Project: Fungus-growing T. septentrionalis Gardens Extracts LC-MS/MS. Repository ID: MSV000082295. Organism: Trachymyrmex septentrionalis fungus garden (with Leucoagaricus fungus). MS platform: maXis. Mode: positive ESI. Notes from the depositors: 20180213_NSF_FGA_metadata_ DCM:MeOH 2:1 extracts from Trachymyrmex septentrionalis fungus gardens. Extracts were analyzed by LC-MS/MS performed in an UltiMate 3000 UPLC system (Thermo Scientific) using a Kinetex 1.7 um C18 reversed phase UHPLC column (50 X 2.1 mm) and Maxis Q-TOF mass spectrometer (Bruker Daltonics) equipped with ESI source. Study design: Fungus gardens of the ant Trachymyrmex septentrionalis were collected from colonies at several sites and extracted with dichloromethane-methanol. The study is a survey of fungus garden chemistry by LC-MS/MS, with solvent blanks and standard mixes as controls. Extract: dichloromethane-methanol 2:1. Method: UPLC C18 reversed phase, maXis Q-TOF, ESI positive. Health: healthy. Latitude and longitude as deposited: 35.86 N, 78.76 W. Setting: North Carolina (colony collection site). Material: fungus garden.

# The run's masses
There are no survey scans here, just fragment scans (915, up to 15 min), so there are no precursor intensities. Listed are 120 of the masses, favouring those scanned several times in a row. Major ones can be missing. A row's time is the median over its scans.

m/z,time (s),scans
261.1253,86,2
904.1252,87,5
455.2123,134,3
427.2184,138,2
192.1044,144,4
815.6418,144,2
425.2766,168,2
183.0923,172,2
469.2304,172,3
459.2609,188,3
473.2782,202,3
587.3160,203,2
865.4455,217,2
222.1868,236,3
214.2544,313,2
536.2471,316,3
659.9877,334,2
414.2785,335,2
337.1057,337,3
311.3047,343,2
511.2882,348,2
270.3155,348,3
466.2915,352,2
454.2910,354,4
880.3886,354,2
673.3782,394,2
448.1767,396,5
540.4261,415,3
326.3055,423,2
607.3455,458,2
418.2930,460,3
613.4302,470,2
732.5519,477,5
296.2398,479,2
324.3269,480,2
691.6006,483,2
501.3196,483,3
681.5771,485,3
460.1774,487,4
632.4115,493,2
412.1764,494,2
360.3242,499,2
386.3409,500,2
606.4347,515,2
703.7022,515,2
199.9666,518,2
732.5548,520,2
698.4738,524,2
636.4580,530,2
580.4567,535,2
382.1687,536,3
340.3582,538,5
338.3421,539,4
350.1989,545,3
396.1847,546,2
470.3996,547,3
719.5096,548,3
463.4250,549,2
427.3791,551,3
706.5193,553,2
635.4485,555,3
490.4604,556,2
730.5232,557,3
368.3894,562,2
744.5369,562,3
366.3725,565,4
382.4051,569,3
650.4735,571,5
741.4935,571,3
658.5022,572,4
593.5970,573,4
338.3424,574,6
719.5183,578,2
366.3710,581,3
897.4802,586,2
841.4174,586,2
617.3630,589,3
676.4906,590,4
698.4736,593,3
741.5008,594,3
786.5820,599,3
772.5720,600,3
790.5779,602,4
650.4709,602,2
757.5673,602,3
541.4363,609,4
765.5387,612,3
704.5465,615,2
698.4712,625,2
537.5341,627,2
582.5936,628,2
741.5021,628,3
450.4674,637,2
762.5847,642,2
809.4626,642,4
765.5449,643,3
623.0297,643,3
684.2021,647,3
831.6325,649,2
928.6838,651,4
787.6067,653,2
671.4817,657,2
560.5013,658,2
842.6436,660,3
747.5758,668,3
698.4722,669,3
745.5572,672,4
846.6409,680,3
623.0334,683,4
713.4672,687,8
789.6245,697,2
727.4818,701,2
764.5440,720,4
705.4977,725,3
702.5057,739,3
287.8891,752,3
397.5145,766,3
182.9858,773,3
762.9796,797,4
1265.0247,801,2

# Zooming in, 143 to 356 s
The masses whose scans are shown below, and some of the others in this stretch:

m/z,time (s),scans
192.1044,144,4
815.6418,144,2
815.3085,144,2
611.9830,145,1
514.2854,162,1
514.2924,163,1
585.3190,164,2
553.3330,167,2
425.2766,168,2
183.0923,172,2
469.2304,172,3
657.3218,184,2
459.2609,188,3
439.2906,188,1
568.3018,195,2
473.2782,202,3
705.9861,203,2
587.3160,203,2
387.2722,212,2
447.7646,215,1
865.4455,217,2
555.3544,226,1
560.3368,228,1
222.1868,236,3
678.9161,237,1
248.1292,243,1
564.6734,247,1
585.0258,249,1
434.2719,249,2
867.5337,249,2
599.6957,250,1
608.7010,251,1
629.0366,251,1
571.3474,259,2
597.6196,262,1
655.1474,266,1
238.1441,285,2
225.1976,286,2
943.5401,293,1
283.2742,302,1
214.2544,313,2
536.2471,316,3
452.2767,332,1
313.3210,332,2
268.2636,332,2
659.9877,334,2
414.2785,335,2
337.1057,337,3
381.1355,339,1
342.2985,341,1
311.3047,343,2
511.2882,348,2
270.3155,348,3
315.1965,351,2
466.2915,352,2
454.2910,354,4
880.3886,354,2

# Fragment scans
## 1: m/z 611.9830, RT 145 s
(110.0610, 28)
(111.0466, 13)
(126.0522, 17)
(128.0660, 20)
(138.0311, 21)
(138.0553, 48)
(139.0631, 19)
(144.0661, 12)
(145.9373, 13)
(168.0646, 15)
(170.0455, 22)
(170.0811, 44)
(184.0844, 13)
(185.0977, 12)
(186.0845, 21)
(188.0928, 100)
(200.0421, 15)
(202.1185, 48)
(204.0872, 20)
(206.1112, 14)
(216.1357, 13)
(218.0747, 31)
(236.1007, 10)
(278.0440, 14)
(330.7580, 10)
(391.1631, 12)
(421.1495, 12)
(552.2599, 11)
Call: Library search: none. No formula scored well. By mass alone: 144.0661 C6H10NO3+, 110.0610 C6H8NO+.

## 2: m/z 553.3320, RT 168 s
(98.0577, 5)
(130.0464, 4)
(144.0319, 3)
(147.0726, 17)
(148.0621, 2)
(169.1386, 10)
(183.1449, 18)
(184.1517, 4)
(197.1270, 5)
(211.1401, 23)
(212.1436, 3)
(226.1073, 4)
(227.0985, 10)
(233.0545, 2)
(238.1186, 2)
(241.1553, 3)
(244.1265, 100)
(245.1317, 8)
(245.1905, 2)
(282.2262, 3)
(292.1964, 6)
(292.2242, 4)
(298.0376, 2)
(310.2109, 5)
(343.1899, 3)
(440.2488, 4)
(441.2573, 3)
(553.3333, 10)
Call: Tentatively CC(C)CC(N)C(=O)N1CCCC1C(=O)NC(C(=O)N1CCCC1C(=O)NC(CCC(N)=O)C(=O)O)C(C)C or a related isomer (C26H44N6O7, [M+H]+). (p = 0.52).
Peaks:
  m/z 211.1401 C6H19N4O4+
  m/z 227.0985 C5H15N4O6+
  m/z 244.1265 C5H18N5O6+
  m/z 292.1964 C11H26N5O4+
  m/z 553.3333 C26H45N6O7+ precursor

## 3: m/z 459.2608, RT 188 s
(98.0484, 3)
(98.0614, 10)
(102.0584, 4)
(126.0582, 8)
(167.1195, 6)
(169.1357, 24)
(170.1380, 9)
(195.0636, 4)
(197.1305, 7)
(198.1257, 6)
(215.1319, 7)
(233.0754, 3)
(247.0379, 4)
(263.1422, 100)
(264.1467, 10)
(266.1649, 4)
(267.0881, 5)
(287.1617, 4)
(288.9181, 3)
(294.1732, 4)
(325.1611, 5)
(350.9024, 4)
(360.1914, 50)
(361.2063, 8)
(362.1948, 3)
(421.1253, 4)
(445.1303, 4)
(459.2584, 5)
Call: Ion C24H35N4O5+, likely [M+H]+ of C24H34N4O5; structure open. (p = 0.93). Class: Polypeptides. A better scan would help confirm this.
Chance of each structure for C24H34N4O5 [M+H]+:
  0.21 CC(C)C(N)C(=O)N1CCCC1C(=O)N1CCCC1C(=O)NC(Cc1ccccc1)C(=O)O (in silico)
  0.79 something else
Peaks:
  m/z 98.0614 C5H8NO+
  m/z 263.1422 C19H19O+
  m/z 287.1617 C13H23N2O5+
  m/z 360.1914 C19H26N3O4+ (loss of C5H9NO)
  m/z 459.2584 C24H35N4O5+ precursor

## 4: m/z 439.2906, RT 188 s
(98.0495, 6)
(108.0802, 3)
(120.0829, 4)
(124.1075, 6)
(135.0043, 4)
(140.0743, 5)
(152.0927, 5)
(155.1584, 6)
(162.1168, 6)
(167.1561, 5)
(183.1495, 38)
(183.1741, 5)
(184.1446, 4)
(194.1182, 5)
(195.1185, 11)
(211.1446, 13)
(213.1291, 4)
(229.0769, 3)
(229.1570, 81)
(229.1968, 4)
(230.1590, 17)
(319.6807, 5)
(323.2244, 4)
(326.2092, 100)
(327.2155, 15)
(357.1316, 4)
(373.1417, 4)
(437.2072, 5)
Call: Ion C22H39N4O5+, likely [M+H]+ of C22H38N4O5; structure open. (p = 0.94). Class: Polypeptides.
Chance of each structure for C22H38N4O5 [M+H]+:
  0.13 CC(C)CC(N)C(=O)N1CCCC1C(=O)N1CCCC1C(=O)NC(CC(C)C)C(=O)O
  0.06 CCC(C)C(N)C(=O)N1CCCC1C(=O)N1CCCC1C(=O)NC(CC(C)C)C(=O)O (in silico)
  0.05 CCC(C)C(N)C(=O)N1CCCC1C(=O)N1CCCC1C(=O)NC(C(=O)O)C(C)CC (in silico)
  0.04 CCC(C)C(NC(=O)C1CCCN1C(=O)C1CCCN1C(=O)C(N)CC(C)C)C(=O)O (in silico)
  0.72 something else
Peaks:
  m/z 135.0043 C2H3N2O5+
  m/z 152.0927 C5H14NO4+
  m/z 183.1495 C10H19N2O+
  m/z 183.1741 C12H23O+
  m/z 184.1446 C9H18N3O+
  m/z 194.1182 C11H16NO2+
  m/z 195.1185 C15H15+
  m/z 211.1446 C11H19N2O2+
  m/z 229.1570 C14H19N3+•

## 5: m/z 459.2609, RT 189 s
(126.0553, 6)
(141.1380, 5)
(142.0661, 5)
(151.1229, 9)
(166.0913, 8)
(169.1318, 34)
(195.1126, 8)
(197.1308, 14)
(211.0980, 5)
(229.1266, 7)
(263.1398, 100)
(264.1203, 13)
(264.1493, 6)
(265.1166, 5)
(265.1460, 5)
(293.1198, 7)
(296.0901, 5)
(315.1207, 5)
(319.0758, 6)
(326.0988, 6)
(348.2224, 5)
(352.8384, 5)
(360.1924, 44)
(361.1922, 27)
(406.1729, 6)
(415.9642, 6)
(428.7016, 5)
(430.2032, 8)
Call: Ion C24H35N4O5+, likely [M+H]+ of C24H34N4O5; structure open. (p = 0.92). Class: Polypeptides.
Chance of each structure for C24H34N4O5 [M+H]+:
  0.23 CC(C)C(N)C(=O)N1CCCC1C(=O)N1CCCC1C(=O)NC(Cc1ccccc1)C(=O)O (in silico)
  0.77 something else
Peaks:
  m/z 126.0553 C6H8NO2+
  m/z 141.1380 C8H17N2+
  m/z 142.0661 C10H8N+
  m/z 151.1229 C9H15N2+
  m/z 195.1126 C10H15N2O2+
  m/z 263.1398 C14H19N2O3+
  m/z 264.1203 C12H16N4O3+•
  m/z 264.1493 C17H18N3+
  m/z 265.1166 C13H17N2O4+
  m/z 265.1460 C16H17N4+
  m/z 360.1924 C19H26N3O4+ (loss of C5H9NO)
  m/z 361.1922 C23H25N2O2+

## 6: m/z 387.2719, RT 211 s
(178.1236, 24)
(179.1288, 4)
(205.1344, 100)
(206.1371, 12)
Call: Ion formula C20H36N4NaO2+; adduct and structure open. (p = 0.98).
Peaks:
  m/z 178.1236 C11H16NO+
  m/z 205.1344 C12H17N2O+

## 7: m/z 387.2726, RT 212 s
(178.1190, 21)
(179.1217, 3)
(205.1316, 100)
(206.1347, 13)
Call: Ion formula C20H36N4NaO2+; adduct and structure open. (p = 0.98).
Peaks:
  m/z 205.1316 C10H18N2NaO+

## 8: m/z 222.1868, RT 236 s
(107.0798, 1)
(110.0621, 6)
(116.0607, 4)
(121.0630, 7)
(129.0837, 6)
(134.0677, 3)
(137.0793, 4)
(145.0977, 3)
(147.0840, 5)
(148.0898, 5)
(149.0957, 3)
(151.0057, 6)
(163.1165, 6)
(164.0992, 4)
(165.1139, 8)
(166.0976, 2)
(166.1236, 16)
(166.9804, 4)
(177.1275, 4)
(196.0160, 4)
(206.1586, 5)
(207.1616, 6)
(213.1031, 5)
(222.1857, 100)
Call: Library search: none. No formula scored well. Neutral losses: C4H8 to 166.1236. By mass alone: 166.1236 C10H16NO+.

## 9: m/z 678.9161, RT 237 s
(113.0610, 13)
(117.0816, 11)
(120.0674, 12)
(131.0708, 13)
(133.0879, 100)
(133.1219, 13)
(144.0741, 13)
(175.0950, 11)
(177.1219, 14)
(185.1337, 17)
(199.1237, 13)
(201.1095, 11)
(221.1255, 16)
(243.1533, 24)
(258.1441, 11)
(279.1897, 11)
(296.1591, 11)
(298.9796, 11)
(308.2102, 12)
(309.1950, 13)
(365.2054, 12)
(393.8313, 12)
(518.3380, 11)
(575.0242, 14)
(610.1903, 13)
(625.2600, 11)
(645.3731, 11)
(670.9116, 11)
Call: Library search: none. No formula scored well. By mass alone: 133.1219 C7H17O2+, 113.0610 C6H9O2+.

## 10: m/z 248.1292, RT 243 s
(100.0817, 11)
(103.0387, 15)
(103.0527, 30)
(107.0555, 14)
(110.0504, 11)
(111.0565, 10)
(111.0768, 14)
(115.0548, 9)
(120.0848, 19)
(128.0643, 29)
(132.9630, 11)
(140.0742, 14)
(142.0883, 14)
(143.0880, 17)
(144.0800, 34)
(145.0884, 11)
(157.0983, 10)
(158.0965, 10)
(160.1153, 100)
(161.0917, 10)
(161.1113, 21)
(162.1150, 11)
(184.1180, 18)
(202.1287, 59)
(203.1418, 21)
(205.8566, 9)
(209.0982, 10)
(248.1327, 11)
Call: Ion formula probably C14H18NO3+. Some main peaks are unassigned, so the spectrum may be mixed.

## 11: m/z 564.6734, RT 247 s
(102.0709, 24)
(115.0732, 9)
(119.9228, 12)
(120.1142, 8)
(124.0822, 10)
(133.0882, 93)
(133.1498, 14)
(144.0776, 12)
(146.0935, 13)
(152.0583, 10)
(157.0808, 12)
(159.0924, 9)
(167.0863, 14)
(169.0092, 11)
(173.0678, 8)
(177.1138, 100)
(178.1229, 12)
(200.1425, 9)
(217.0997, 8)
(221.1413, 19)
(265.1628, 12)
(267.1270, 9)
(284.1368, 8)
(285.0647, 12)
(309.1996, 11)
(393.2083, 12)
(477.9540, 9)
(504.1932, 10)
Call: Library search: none. No formula scored well. By mass alone: 120.1142 C4H14N3O+.

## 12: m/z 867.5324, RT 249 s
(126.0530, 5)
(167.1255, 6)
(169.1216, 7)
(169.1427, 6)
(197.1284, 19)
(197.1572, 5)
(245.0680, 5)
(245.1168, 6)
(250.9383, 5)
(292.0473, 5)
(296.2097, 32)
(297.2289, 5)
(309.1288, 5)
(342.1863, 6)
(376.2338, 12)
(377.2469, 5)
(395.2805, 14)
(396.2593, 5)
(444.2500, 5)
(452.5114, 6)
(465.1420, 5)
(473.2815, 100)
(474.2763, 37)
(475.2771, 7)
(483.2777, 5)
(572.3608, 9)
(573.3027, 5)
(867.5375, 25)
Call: Ion C45H71N8O9+, likely [M+H]+ of C45H70N8O9; structure open. A better scan would help confirm this. (p = 0.75).
Peaks:
  m/z 169.1216 C10H17O2+
  m/z 197.1284 C10H17N2O2+
  m/z 245.0680 C11H9N4O3+
  m/z 245.1168 C15H17O3+
  m/z 297.2289 C15H29N4O2+
  m/z 867.5375 C45H71N8O9+ precursor

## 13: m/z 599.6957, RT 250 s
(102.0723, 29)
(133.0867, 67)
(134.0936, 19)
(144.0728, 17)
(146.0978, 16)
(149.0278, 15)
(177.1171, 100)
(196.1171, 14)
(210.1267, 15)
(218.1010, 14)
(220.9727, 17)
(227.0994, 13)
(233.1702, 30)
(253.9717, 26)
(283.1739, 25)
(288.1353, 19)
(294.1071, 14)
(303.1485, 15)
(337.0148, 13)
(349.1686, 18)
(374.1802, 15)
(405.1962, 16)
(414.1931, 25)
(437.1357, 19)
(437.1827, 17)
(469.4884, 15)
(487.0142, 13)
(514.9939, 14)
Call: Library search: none. No formula scored well. By mass alone: 146.0978 C10H12N+, 133.0867 C6H13O3+.

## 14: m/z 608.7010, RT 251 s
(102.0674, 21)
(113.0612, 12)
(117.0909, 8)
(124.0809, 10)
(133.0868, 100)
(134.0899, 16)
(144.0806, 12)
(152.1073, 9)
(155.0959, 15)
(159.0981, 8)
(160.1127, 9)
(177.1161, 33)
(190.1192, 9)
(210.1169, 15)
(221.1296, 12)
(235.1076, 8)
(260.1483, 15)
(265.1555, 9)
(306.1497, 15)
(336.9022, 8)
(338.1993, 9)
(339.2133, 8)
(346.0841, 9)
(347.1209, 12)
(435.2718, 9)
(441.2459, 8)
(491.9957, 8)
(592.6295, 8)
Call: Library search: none. No formula scored well. By mass alone: 160.1127 C11H14N+, 144.0806 C10H10N+.

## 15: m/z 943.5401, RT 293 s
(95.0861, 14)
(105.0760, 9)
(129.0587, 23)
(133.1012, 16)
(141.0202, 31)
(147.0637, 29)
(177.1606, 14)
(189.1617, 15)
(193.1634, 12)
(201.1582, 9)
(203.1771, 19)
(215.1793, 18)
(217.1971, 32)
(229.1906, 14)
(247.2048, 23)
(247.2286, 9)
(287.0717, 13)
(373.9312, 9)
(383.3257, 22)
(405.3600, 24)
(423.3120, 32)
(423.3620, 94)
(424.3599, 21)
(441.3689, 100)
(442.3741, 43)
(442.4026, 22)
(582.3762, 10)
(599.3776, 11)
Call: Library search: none. No formula scored well. By mass alone: 133.1012 C10H13+, 95.0861 C7H11+.

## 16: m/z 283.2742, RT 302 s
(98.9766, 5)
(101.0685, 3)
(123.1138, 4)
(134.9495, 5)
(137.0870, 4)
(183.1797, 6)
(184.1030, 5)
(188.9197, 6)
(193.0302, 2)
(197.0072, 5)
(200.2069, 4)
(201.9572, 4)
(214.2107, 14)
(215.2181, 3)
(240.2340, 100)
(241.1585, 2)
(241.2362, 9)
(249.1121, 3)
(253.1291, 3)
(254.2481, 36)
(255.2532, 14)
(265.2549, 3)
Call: Ion formula probably C17H35N2O+. A better scan would help confirm this. (p = 0.88).
Peaks:
  m/z 240.2340 C15H30NO+ (loss of C2H5N)
  m/z 254.2481 C16H32NO+ (loss of CH3N)

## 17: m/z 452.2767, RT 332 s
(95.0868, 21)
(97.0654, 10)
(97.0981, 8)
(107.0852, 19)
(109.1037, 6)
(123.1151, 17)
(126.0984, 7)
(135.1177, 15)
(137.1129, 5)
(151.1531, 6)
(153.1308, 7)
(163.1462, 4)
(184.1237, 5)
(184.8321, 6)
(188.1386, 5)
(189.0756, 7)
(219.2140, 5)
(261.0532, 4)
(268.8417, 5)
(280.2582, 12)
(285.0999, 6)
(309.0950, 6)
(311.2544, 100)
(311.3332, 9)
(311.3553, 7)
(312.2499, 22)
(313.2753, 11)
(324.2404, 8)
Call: Ion formula probably C21H43NO7P+.

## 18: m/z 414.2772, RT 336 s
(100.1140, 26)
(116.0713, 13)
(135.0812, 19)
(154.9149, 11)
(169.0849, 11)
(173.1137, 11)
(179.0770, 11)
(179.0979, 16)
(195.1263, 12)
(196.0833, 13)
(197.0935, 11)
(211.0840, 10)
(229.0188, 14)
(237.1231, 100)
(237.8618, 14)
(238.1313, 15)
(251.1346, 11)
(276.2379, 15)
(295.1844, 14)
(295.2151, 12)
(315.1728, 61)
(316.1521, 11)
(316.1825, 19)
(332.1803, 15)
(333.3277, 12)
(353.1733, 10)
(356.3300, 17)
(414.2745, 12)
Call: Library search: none. No formula scored well. By mass alone: 135.0812 C9H11O+, 116.0713 C5H10NO2+.

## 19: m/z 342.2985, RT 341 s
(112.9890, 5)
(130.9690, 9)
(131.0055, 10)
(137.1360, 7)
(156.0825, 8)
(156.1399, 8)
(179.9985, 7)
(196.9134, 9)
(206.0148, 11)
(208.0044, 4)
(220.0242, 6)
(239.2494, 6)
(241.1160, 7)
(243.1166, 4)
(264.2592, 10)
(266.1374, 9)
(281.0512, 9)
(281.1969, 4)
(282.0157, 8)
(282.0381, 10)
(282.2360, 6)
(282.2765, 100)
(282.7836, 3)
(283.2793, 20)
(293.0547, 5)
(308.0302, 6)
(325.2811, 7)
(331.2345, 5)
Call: Ion formula probably C20H40NO3+.

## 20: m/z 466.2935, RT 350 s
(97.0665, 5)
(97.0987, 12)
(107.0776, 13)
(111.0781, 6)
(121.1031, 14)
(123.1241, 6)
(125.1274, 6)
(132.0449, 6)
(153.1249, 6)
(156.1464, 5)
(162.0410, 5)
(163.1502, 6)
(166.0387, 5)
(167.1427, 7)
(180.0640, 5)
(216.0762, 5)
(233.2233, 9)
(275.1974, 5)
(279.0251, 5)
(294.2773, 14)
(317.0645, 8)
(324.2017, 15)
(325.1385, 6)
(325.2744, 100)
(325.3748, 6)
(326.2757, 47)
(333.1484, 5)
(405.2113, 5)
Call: LPE 17:1, C22H44NO7P, [M+H]+; lysophosphatidylethanolamine by its class-specific fragments. The chain is known only by its carbons and double bonds.
Peaks:
  m/z 132.0449 C8H6NO+
  m/z 167.1427 C11H19O+
  m/z 294.2773 C19H36NO+
  m/z 325.2744 C20H37O3+

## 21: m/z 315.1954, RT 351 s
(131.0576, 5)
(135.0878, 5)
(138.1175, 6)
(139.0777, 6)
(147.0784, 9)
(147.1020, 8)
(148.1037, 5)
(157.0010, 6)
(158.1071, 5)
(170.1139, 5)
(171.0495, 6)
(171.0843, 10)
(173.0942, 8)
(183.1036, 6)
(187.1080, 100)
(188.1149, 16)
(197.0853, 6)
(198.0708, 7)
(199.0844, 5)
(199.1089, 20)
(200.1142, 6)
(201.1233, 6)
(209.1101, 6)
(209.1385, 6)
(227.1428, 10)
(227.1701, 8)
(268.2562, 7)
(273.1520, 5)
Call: Ion formula C20H27O3+; adduct and structure open. Some main peaks are unassigned, so the spectrum may be mixed.

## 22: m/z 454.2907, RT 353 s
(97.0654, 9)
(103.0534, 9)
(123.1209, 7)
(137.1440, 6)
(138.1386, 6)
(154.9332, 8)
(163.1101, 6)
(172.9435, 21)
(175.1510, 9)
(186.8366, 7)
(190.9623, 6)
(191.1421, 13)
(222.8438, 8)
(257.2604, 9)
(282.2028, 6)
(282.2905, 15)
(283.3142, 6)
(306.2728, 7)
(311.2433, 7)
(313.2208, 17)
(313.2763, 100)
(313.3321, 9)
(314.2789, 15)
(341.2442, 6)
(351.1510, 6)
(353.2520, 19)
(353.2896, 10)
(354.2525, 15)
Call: Lipid: LPE 16:0 (C21H44NO7P, [M+H]+).
Peaks:
  m/z 97.0654 C6H9O+
  m/z 103.0534 C8H7+
  m/z 191.1421 C13H19O+
  m/z 313.2763 C19H37O3+
  m/z 341.2442 C16H38O5P+

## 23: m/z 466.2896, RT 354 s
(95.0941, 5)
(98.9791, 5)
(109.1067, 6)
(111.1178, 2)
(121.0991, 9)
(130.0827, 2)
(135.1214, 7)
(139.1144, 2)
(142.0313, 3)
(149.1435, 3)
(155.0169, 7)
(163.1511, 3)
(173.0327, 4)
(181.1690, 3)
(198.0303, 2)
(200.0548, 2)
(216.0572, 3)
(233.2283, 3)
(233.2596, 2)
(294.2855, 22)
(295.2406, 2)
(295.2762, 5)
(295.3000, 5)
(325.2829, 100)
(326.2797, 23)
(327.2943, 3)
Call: Ion formula probably C22H45NO7P+.

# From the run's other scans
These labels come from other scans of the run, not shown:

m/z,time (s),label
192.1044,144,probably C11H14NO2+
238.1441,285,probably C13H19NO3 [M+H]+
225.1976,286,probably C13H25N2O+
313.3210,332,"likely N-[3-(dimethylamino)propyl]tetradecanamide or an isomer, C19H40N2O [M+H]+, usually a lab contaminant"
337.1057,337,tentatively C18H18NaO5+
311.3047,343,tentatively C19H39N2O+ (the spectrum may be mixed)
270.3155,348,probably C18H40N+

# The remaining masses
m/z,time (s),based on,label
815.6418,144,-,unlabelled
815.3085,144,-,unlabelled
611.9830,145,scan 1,unlabelled
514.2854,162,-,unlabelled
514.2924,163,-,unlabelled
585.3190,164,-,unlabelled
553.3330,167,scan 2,"tentatively CC(C)CC(N)C(=O)N1CCCC1C(=O)NC(C(=O)N1CCCC1C(=O)NC(CCC(N)=O)C(=O)O)C(C)C or an isomer, C26H44N6O7 [M+H]+"
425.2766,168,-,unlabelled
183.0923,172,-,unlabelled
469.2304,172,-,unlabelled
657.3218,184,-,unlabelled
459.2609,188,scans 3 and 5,probably C24H34N4O5 [M+H]+
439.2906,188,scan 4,probably C22H38N4O5 [M+H]+
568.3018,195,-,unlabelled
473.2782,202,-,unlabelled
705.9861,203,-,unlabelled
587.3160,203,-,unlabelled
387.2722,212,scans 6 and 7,C20H36N4NaO2+
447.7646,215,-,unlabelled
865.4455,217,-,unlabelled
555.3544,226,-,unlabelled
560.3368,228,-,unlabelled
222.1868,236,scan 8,unlabelled
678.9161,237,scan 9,unlabelled
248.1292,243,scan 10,tentatively C14H18NO3+ (the spectrum may be mixed)
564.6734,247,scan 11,unlabelled
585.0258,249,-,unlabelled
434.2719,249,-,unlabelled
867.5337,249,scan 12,probably C45H70N8O9 [M+H]+
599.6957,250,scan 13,unlabelled
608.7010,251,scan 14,unlabelled
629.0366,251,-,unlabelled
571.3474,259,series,"probably a PEG-type polymer or detergent, in a series 44.026 Da apart in neutral mass"
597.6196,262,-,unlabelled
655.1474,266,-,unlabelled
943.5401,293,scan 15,unlabelled
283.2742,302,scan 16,tentatively C17H35N2O+
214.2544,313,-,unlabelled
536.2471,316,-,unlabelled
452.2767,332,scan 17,tentatively C21H43NO7P+
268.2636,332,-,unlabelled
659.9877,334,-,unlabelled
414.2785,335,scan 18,unlabelled
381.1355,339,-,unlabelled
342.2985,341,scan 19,tentatively C20H40NO3+
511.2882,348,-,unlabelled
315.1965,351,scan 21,probably C20H27O3+ (the spectrum may be mixed)
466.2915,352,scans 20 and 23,"LPE 17:1, C22H44NO7P [M+H]+"
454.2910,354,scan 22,"LPE 16:0, C21H44NO7P [M+H]+"
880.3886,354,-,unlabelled